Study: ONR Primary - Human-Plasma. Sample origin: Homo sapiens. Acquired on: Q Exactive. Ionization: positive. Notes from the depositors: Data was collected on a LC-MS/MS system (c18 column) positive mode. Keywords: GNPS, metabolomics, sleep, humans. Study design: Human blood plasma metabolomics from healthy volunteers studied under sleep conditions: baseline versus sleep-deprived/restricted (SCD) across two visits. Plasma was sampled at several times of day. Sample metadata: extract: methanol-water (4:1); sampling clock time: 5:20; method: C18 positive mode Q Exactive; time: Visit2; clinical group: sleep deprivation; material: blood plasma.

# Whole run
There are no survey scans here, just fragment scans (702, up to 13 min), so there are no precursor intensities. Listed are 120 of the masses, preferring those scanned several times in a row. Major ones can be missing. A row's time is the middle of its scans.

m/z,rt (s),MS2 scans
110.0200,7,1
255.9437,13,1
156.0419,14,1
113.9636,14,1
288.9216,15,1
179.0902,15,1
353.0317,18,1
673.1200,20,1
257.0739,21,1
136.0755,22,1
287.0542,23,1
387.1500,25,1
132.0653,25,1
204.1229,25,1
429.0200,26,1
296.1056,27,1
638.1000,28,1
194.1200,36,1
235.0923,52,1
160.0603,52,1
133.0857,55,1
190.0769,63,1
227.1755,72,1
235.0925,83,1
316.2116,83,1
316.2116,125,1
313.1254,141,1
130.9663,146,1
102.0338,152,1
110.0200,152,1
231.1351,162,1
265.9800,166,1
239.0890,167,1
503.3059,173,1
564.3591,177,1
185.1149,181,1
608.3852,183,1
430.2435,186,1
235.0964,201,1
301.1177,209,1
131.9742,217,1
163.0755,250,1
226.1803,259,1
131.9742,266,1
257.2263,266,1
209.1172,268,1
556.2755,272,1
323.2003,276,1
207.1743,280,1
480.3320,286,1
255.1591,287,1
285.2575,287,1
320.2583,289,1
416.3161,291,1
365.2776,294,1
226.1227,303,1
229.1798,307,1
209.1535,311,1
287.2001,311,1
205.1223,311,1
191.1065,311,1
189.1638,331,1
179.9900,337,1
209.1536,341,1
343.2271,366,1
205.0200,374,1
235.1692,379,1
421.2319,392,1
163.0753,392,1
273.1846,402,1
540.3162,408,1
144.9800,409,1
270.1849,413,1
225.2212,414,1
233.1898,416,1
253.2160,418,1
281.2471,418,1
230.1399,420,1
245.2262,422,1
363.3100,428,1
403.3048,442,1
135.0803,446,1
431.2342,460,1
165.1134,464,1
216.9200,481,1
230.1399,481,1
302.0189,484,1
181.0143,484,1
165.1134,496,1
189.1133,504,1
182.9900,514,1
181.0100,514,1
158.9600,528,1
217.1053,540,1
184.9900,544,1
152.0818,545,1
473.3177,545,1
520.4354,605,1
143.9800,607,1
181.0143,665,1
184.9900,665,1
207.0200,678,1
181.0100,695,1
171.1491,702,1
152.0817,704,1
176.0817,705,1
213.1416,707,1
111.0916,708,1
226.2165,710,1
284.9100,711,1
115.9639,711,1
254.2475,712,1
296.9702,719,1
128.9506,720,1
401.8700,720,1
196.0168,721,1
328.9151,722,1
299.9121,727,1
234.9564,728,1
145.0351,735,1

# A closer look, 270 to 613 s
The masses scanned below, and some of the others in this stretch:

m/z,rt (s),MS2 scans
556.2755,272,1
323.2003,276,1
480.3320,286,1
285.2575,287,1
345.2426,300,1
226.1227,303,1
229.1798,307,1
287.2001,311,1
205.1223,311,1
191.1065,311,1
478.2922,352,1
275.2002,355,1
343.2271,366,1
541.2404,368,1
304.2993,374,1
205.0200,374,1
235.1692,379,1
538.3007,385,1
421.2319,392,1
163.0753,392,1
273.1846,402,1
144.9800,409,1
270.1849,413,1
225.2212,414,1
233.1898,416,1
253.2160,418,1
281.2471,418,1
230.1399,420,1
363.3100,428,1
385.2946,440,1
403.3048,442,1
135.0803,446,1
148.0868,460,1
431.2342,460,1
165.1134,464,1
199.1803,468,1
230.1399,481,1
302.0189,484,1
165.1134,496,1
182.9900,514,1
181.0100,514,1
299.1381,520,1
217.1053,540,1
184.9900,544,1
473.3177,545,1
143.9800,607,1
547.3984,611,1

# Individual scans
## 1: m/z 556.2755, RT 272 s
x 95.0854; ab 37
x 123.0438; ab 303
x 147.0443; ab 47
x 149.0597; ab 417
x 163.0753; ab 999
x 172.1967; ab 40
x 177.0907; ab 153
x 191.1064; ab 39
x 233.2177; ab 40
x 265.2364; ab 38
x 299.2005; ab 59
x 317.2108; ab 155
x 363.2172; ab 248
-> Likely formula C27H38O11 ([M+NH4]+, ion C27H42NO11+). Estimated probability 0.90.
Fragment ions:
  123.0438 C7H7O2+
  147.0443 C9H7O2+
  149.0597 C9H9O2+
  163.0753 C10H11O2+
  177.0907 C11H13O2+
  299.2005 C20H27O2+
  317.2108 C20H29O3+
  363.2172 C21H31O5+

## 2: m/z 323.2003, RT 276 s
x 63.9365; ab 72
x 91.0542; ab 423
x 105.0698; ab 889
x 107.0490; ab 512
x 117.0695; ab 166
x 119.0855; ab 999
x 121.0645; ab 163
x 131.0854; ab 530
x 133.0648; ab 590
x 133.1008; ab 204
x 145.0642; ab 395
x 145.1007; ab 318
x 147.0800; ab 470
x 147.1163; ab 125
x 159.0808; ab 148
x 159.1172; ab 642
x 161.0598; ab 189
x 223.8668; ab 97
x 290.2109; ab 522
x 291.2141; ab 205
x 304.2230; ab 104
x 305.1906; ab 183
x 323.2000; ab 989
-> The ion is C22H27O2+. Estimated probability 0.99.
Fragment ions:
  91.0542 C7H7+
  105.0698 C8H9+
  107.0490 C7H7O+
  117.0695 C9H9+
  119.0855 C9H11+
  121.0645 C8H9O+
  131.0854 C10H11+
  133.0648 C9H9O+
  133.1008 C10H13+
  145.0642 C10H9O+
  145.1007 C11H13+
  147.0800 C10H11O+
  147.1163 C11H15+
  159.0808 C11H11O+
  159.1172 C12H15+
  161.0598 C10H9O2+
  305.1906 C22H25O+
  323.2000 precursor

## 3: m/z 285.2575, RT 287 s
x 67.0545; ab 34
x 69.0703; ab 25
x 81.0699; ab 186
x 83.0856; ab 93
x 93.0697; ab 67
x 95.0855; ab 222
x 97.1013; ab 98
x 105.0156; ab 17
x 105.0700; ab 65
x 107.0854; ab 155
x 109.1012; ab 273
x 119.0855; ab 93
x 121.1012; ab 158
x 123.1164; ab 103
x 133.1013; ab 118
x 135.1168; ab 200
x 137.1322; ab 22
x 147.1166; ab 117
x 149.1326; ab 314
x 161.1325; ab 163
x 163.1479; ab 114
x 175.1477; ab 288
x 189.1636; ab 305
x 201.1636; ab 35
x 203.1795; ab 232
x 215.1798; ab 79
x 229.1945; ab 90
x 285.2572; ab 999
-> The ion is C21H33+. Estimated probability 1.00.
Fragment ions:
  67.0545 C5H7+
  69.0703 C5H9+
  81.0699 C6H9+
  83.0856 C6H11+
  93.0697 C7H9+
  95.0855 C7H11+
  97.1013 C7H13+
  105.0700 C8H9+
  107.0854 C8H11+
  109.1012 C8H13+
  119.0855 C9H11+
  121.1012 C9H13+
  123.1164 C9H15+
  133.1013 C10H13+
  135.1168 C10H15+
  137.1322 C10H17+
  147.1166 C11H15+
  149.1326 C11H17+
  161.1325 C12H17+
  163.1479 C12H19+
  175.1477 C13H19+
  189.1636 C14H21+
  201.1636 C15H21+
  203.1795 C15H23+
  215.1798 C16H23+
  229.1945 C17H25+
  285.2572 precursor

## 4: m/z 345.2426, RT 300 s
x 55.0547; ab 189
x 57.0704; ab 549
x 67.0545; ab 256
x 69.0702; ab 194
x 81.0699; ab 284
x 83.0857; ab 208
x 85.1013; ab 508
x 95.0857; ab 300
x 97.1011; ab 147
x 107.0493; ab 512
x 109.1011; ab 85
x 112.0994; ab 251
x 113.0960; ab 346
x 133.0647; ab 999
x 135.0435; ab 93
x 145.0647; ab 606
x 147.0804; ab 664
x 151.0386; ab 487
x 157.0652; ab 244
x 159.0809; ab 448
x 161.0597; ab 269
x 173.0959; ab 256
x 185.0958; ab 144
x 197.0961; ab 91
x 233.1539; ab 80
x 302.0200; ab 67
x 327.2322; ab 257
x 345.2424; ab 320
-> The ion is C22H33O3+. Estimated probability 1.00.
Fragment ions:
  55.0547 C4H7+
  57.0704 C4H9+
  67.0545 C5H7+
  69.0702 C5H9+
  81.0699 C6H9+
  83.0857 C6H11+
  85.1013 C6H13+
  95.0857 C7H11+
  97.1011 C7H13+
  107.0493 C7H7O+
  109.1011 C8H13+
  113.0960 C7H13O+
  133.0647 C9H9O+
  135.0435 C8H7O2+
  145.0647 C10H9O+
  147.0804 C10H11O+
  151.0386 C8H7O3+
  157.0652 C11H9O+
  159.0809 C11H11O+
  161.0597 C10H9O2+
  173.0959 C12H13O+
  185.0958 C13H13O+
  233.1539 C15H21O2+
  327.2322 C22H31O2+
  345.2424 precursor

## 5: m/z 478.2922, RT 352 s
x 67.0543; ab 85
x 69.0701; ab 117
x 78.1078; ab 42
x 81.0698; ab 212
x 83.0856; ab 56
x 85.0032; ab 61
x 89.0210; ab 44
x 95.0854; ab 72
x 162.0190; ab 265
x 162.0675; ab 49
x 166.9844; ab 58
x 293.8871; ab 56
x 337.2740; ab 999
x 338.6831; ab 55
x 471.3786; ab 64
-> LPE 18:2, C23H44NO7P, [M+H]+; lysophosphatidylethanolamine by its class-specific fragments.
Fragment ions:
  67.0543 C5H7+
  69.0701 C5H9+
  81.0698 C6H9+
  83.0856 C6H11+
  95.0854 C7H11+
  337.2740 C21H37O3+

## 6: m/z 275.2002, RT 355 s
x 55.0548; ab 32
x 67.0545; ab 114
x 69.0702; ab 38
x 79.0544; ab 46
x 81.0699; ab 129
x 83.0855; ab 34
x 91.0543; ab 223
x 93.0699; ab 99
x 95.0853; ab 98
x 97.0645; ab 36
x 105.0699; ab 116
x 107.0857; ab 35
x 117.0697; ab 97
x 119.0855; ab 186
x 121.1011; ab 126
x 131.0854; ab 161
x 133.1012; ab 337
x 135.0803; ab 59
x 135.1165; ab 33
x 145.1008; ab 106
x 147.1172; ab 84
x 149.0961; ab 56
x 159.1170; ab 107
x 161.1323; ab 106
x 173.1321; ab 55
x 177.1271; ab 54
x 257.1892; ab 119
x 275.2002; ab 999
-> The ion is C18H27O2+. Estimated probability 1.00. Likely class: Fatty Acyls.
Fragment ions:
  55.0548 C4H7+
  67.0545 C5H7+
  69.0702 C5H9+
  79.0544 C6H7+
  81.0699 C6H9+
  83.0855 C6H11+
  91.0543 C7H7+
  93.0699 C7H9+
  95.0853 C7H11+
  97.0645 C6H9O+
  105.0699 C8H9+
  107.0857 C8H11+
  117.0697 C9H9+
  119.0855 C9H11+
  121.1011 C9H13+
  131.0854 C10H11+
  133.1012 C10H13+
  135.0803 C9H11O+
  135.1165 C10H15+
  145.1008 C11H13+
  147.1172 C11H15+
  149.0961 C10H13O+
  159.1170 C12H15+
  161.1323 C12H17+
  173.1321 C13H17+
  177.1271 C12H17O+
  257.1892 C18H25O+
  275.2002 precursor

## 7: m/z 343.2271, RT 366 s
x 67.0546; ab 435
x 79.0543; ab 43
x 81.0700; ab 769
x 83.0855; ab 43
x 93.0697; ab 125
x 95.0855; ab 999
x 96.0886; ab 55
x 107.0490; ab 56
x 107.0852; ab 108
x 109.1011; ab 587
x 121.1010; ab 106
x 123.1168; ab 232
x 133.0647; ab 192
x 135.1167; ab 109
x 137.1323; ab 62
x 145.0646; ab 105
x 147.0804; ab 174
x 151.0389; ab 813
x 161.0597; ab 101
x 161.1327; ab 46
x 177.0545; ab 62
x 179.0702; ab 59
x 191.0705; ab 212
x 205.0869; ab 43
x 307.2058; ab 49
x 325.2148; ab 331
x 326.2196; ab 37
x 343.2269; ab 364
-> Formula C22H30O3, ion [M+H]+. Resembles 2-Hydroxy-6-[(8Z,11Z)-8,11,14-pentadecatrien-1-yl]benzoic acid (C=CCC=CCC=CCCCCCCCc1cccc(O)c1C(=O)O) but not peak for peak; possibly an isomer. Branching and double-bond position are not determined by this spectrum. Class: Benzenoids / Benzene and substituted derivatives.
Fragment ions:
  79.0543 C6H7+
  81.0700 C6H9+
  93.0697 C7H9+
  95.0855 C7H11+
  107.0490 C7H7O+
  107.0852 C8H11+
  109.1011 C8H13+
  121.1010 C9H13+
  123.1168 C9H15+
  133.0647 C9H9O+
  135.1167 C10H15+
  145.0646 C10H9O+
  147.0804 C10H11O+
  151.0389 C8H7O3+
  161.0597 C10H9O2+
  161.1327 C12H17+
  177.0545 C10H9O3+
  179.0702 C10H11O3+
  191.0705 C11H11O3+
  307.2058 C22H27O+
  325.2148 C22H29O2+
  343.2269 precursor

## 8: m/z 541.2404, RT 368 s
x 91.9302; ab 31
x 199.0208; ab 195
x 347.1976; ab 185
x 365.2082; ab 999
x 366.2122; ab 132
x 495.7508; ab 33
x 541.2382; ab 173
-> Likely formula C28H38O9 ([M+Na]+, ion C28H38NaO9+). Estimated probability 0.97.
Fragment ions:
  199.0208 C6H8NaO6+
  347.1976 C22H28NaO2+
  365.2082 C22H30NaO3+
  541.2382 precursor

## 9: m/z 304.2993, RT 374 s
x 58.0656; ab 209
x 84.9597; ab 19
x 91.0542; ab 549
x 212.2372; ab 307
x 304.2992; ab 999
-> The ion is C21H38N+. Estimated probability 1.00. Likely class: Benzene and substituted derivatives.
Fragment ions:
  58.0656 C3H8N+
  91.0542 C7H7+
  212.2372 C14H30N+
  304.2992 precursor

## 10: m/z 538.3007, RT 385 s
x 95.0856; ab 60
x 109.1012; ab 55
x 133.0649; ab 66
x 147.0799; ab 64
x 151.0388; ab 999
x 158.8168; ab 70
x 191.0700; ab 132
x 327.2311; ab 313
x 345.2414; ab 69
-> Likely formula C28H40O9 ([M+NH4]+, ion C28H44NO9+). Estimated probability 0.97.
Fragment ions:
  95.0856 C7H11+
  109.1012 C8H13+
  133.0649 C9H9O+
  147.0799 C10H11O+
  151.0388 C8H7O3+
  191.0700 C11H11O3+
  327.2311 C22H31O2+
  345.2414 C22H33O3+

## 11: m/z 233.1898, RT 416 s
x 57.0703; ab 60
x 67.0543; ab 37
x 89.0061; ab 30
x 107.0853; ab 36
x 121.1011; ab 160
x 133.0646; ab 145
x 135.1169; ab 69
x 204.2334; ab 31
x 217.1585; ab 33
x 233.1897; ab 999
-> The ion is C16H25O+. Estimated probability 1.00.
Fragment ions:
  57.0703 C4H9+
  67.0543 C5H7+
  107.0853 C8H11+
  121.1011 C9H13+
  133.0646 C9H9O+
  135.1169 C10H15+
  217.1585 C15H21O+
  233.1897 precursor

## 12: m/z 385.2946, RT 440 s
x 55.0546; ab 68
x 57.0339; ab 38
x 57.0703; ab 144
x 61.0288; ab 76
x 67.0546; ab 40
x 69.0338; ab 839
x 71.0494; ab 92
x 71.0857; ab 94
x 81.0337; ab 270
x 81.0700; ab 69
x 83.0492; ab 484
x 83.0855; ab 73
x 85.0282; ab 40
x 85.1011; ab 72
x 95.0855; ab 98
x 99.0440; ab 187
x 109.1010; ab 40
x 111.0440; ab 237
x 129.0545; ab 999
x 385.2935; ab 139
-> The ion is C22H41O5+. Estimated probability 1.00. Likely class: Fatty Acyls.
Fragment ions:
  55.0546 C4H7+
  57.0703 C4H9+
  61.0288 C2H5O2+
  67.0546 C5H7+
  69.0338 C4H5O+
  71.0494 C4H7O+
  71.0857 C5H11+
  81.0337 C5H5O+
  81.0700 C6H9+
  83.0492 C5H7O+
  83.0855 C6H11+
  85.0282 C4H5O2+
  85.1011 C6H13+
  95.0855 C7H11+
  99.0440 C5H7O2+
  111.0440 C6H7O2+
  129.0545 C6H9O3+
  385.2935 precursor

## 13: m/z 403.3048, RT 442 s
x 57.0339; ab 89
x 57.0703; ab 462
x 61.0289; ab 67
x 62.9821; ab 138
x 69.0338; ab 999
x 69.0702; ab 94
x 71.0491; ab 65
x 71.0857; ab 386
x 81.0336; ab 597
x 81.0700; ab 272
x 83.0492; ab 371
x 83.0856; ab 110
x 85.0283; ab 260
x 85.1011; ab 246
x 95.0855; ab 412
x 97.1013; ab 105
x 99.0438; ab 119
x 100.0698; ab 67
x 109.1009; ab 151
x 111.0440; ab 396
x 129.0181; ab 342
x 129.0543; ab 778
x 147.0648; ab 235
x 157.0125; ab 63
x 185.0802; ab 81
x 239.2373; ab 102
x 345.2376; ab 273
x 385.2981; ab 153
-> Tentatively Span 40, CCCCCCCCCCCCCCCC(=O)OCC(O)C1OCC(O)C1O or a related isomer (C22H42O6, [M+H]+). Estimated probability 0.65. Likely class: Fatty Acyls.
Fragment ions:
  57.0339 C3H5O+
  57.0703 C4H9+
  61.0289 C2H5O2+
  69.0338 C4H5O+
  69.0702 C5H9+
  71.0491 C4H7O+
  71.0857 C5H11+
  81.0336 C5H5O+
  81.0700 C6H9+
  83.0492 C5H7O+
  83.0856 C6H11+
  85.0283 C4H5O2+
  85.1011 C6H13+
  95.0855 C7H11+
  97.1013 C7H13+
  99.0438 C5H7O2+
  109.1009 C8H13+
  111.0440 C6H7O2+
  129.0181 C5H5O4+
  129.0543 C6H9O3+
  147.0648 C6H11O4+
  185.0802 C9H13O4+
  239.2373 C16H31O+

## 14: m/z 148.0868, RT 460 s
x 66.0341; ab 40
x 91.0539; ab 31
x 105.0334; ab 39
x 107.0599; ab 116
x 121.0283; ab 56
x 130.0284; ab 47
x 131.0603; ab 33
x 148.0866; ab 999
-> The ion is C8H10N3+. Estimated probability 0.91.
Fragment ions:
  66.0341 C4H4N+
  91.0539 C7H7+
  107.0599 C6H7N2+
  131.0603 C8H7N2+
  148.0866 precursor

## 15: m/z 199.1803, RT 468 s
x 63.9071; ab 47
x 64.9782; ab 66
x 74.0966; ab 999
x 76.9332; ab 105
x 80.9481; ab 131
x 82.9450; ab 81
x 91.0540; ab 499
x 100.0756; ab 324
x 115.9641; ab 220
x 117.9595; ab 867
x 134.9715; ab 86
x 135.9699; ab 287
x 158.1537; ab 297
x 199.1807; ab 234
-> Likely formula C11H22N2O ([M+H]+, ion C11H23N2O+). Estimated probability 0.94. Likely class: Organic carbonic acids and derivatives.
Fragment ions:
  74.0966 C4H12N+
  91.0540 C7H7+
  100.0756 C5H10NO+
  158.1537 C9H20NO+
  199.1807 precursor
Ranked candidates for C11H22N2O [M+H]+:
  0.38 3-cyclohexyl-1,1-diethylurea, CCN(CC)C(=O)NC1CCCCC1
  0.62 other

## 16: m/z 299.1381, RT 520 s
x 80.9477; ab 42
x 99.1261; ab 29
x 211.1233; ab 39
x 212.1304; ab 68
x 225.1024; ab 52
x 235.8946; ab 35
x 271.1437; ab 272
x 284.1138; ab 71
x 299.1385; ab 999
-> The ion is C17H19N2O3+. Estimated probability 0.97.
Fragment ions:
  211.1233 C14H15N2+
  212.1304 C14H16N2+•
  225.1024 C14H13N2O+
  271.1437 C16H19N2O2+
  299.1385 precursor

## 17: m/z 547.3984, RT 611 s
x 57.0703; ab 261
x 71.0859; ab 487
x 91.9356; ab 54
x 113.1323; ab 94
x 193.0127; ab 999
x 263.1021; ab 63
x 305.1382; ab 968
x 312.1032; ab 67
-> The ion is C33H55O6+. Estimated probability 1.00. Likely class: Benzene and substituted derivatives.
Fragment ions:
  57.0703 C4H9+
  71.0859 C5H11+
  113.1323 C8H17+
  193.0127 C9H5O5+
  305.1382 C17H21O5+

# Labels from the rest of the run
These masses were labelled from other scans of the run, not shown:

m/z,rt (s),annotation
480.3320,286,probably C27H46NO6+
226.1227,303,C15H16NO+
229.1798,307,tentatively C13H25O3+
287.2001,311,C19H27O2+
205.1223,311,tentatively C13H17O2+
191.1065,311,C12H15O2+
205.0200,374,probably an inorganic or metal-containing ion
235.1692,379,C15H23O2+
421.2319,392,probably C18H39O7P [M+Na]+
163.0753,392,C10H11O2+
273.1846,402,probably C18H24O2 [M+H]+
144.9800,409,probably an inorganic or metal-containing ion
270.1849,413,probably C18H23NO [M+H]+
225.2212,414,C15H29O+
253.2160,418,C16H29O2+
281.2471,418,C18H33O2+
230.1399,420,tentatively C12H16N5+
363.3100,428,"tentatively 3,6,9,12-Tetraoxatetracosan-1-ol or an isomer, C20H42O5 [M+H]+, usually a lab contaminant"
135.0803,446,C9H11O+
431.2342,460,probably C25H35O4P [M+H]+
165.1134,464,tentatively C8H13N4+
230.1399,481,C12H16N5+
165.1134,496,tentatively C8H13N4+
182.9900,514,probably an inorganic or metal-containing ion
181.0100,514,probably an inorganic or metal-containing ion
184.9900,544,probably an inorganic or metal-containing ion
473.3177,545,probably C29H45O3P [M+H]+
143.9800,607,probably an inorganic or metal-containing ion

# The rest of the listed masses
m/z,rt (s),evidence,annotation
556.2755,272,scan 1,probably C27H38O11 [M+NH4]+
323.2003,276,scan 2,C22H27O2+
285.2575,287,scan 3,C21H33+
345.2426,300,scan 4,C22H33O3+
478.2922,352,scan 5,"LPE 18:2, C23H44NO7P [M+H]+"
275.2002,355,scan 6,C18H27O2+
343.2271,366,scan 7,"tentatively 2-Hydroxy-6-[(8Z,11Z)-8,11,14-pentadecatrien-1-yl]benzoic acid or an isomer, C22H30O3 [M+H]+"
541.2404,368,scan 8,probably C28H38O9 [M+Na]+
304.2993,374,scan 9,C21H38N+
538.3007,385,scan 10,probably C28H40O9 [M+NH4]+
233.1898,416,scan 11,C16H25O+
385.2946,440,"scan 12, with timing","probably [M+H-H2O]+ of the molecule that gives 403.3048 (tentatively Span 40 or an isomer), usually a lab contaminant"
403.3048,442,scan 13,"tentatively Span 40 or an isomer, C22H42O6 [M+H]+, usually a lab contaminant"
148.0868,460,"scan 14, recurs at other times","C8H10N3+ (perhaps background, or a peak's tail)"
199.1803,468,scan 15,probably C11H22N2O [M+H]+
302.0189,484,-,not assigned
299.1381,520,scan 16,C17H19N2O3+
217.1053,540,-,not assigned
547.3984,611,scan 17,C33H55O6+

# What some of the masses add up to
- At 442 s, 2 masses probably come from one molecule, tentatively Span 40 or an isomer (C22H42O6), usually a lab contaminant: 403.3048 [M+H]+ and 385.2946 [M+H-H2O]+.